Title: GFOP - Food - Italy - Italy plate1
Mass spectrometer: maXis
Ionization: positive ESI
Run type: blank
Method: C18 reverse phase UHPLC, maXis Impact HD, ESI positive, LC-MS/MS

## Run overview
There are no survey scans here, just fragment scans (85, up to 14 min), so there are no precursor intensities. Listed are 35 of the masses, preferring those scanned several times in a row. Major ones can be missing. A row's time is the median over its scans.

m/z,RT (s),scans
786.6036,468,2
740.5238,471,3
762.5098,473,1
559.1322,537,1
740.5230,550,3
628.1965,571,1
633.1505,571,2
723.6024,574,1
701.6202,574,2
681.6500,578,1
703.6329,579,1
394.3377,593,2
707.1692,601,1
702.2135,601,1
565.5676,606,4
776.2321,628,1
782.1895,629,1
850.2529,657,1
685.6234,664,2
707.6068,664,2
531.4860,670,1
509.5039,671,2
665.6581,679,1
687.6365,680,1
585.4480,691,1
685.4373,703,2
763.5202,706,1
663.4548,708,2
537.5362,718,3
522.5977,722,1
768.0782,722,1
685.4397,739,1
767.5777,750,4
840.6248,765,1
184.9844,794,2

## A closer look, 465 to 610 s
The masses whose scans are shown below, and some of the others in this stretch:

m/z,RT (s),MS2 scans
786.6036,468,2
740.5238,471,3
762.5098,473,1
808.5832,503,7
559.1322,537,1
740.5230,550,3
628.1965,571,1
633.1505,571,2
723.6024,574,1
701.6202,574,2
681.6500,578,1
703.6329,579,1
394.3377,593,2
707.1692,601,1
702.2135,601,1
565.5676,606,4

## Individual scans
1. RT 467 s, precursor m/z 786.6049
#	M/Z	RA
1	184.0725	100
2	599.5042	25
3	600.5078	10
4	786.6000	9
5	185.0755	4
Ion formula C44H85NO8P+; adduct and structure open. Likely class: Glycerophospholipids.

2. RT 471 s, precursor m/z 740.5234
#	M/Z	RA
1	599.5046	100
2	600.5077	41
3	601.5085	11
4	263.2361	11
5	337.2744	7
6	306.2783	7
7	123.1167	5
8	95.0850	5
Level 3: PE 36:4 | C41H74NO8P | [M+H]+. Only the total of carbons and double bonds is known.

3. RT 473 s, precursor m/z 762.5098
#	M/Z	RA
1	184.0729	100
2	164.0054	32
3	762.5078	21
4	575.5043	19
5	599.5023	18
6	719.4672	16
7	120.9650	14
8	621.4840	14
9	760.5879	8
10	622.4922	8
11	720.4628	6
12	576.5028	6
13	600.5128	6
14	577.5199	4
Comes out with scan 2, and together they fit one molecule, C41H74NO8P, as [M+H]+ there and [M+Na]+ here. That would make the ion C41H74NNaO8P+.

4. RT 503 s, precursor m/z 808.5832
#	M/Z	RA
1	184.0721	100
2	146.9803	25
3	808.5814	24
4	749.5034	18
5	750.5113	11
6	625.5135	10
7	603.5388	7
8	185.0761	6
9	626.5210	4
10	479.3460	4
Mass differences fit C3H9N to 749.5034. Ion formula probably C44H84NNaO8P+. Likely class: Glycerophospholipids. A better scan would help confirm this.

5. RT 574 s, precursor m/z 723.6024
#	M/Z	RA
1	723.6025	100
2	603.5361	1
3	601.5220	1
Ion formula probably C44H80N2NaO4+. Another ion of the same compound would help confirm this.

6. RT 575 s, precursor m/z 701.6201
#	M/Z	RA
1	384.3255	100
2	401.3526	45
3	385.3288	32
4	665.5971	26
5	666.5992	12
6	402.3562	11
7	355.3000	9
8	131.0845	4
Mass differences fit 2 H2O to 665.5971. Ion formula probably C44H81N2O4+. Likely class: Fatty Acyls.
Chance of each structure for C44H80N2O4 [M+H]+:
  CCCCCCC(O)CCCCCCCCCCC(=O)NCc1cccc(CNC(=O)CCCCCCCCCCC(O)CCCCCC)c1 0.28
  CCCCCCC(O)CCCCCCCCCCC(=O)NCc1ccc(CNC(=O)CCCCCCCCCCC(O)CCCCCC)cc1 0.17
  CCCCCCCC(O)CCCCCCCCCC(=O)NCc1cccc(CNC(=O)CCCCCCCCCC(O)CCCCCCC)c1 0.03
  something else 0.52

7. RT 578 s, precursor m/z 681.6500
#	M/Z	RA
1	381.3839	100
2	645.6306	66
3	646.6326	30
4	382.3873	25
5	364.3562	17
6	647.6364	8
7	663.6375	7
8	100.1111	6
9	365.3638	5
Mass differences fit 2 H2O to 645.6306. Tentatively CCCCCCC(O)CCCCCCCCCCC(=O)NCCCCCCNC(=O)CCCCCCCCCCC(O)CCCCCC or a related isomer (C42H84N2O4, [M+H]+). Likely class: Fatty Acyls.

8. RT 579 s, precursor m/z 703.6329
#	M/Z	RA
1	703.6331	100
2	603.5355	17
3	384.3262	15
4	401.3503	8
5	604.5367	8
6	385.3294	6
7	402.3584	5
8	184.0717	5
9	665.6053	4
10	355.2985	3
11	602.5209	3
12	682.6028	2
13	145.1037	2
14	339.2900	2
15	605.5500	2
Elutes with scan 7, and together they fit one molecule, C42H84N2O4, as [M+H]+ there and [M+Na]+ here. Without that clue: Ranked ion formulas (unconfirmed): C44H83N2O4+ 0.13.

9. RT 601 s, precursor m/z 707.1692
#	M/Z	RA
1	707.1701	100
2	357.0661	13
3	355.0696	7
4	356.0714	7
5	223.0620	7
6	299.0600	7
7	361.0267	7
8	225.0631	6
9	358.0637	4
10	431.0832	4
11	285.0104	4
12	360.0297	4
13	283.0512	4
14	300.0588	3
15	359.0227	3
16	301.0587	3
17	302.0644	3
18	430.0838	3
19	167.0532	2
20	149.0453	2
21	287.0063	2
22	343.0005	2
Likely siloxane background ion. A better scan would help confirm this.

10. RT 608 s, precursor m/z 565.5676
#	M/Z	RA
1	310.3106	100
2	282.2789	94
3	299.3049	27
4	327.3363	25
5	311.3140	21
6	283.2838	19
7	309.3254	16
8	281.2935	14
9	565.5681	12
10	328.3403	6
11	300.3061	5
Tentatively N-[2-(hexadecanoylamino)ethyl]octadecanamide, CCCCCCCCCCCCCCCCCC(=O)NCCNC(=O)CCCCCCCCCCCCCCC or a related isomer (C36H72N2O2, [M+H]+). Likely class: Fatty Acyls.
Chance of each structure for C36H72N2O2 [M+H]+:
  N-[2-(hexadecanoylamino)ethyl]octadecanamide, CCCCCCCCCCCCCCCCCC(=O)NCCNC(=O)CCCCCCCCCCCCCCC 0.43
  something else 0.57

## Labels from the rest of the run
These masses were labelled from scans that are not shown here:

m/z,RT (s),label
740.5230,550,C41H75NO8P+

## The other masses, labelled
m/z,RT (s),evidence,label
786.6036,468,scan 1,C44H85NO8P+
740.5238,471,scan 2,"PE 36:4, C41H74NO8P [M+H]+"
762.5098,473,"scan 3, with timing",probably [M+Na]+ of the molecule that gives 740.5238 (PE 36:4)
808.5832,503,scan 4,tentatively C44H84NNaO8P+
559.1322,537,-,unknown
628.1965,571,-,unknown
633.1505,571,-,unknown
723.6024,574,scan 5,tentatively C44H80N2NaO4+
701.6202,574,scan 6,tentatively C44H81N2O4+
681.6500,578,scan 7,"tentatively CCCCCCC(O)CCCCCCCCCCC(=O)NCCCCCCNC(=O)CCCCCCCCCCC(O)CCCCCC or an isomer, C42H84N2O4 [M+H]+, usually a lab contaminant"
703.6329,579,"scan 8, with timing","probably [M+Na]+ of the molecule that gives 681.6500 (C42H84N2O4), usually a lab contaminant"
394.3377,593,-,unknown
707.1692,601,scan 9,probably a siloxane background ion
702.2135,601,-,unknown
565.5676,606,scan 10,"tentatively N-[2-(hexadecanoylamino)ethyl]octadecanamide or an isomer, C36H72N2O2 [M+H]+, usually a lab contaminant"

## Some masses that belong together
- At 471 s, 2 masses probably come from one molecule, PE 36:4 (C41H74NO8P): 740.5238 [M+H]+ and 762.5098 [M+Na]+.
- At 578 s, 2 masses probably come from one molecule, tentatively CCCCCCC(O)CCCCCCCCCCC(=O)NCCCCCCNC(=O)CCCCCCCCCCC(O)CCCCCC or an isomer (C42H84N2O4), usually a lab contaminant: 681.6500 [M+H]+ and 703.6329 [M+Na]+.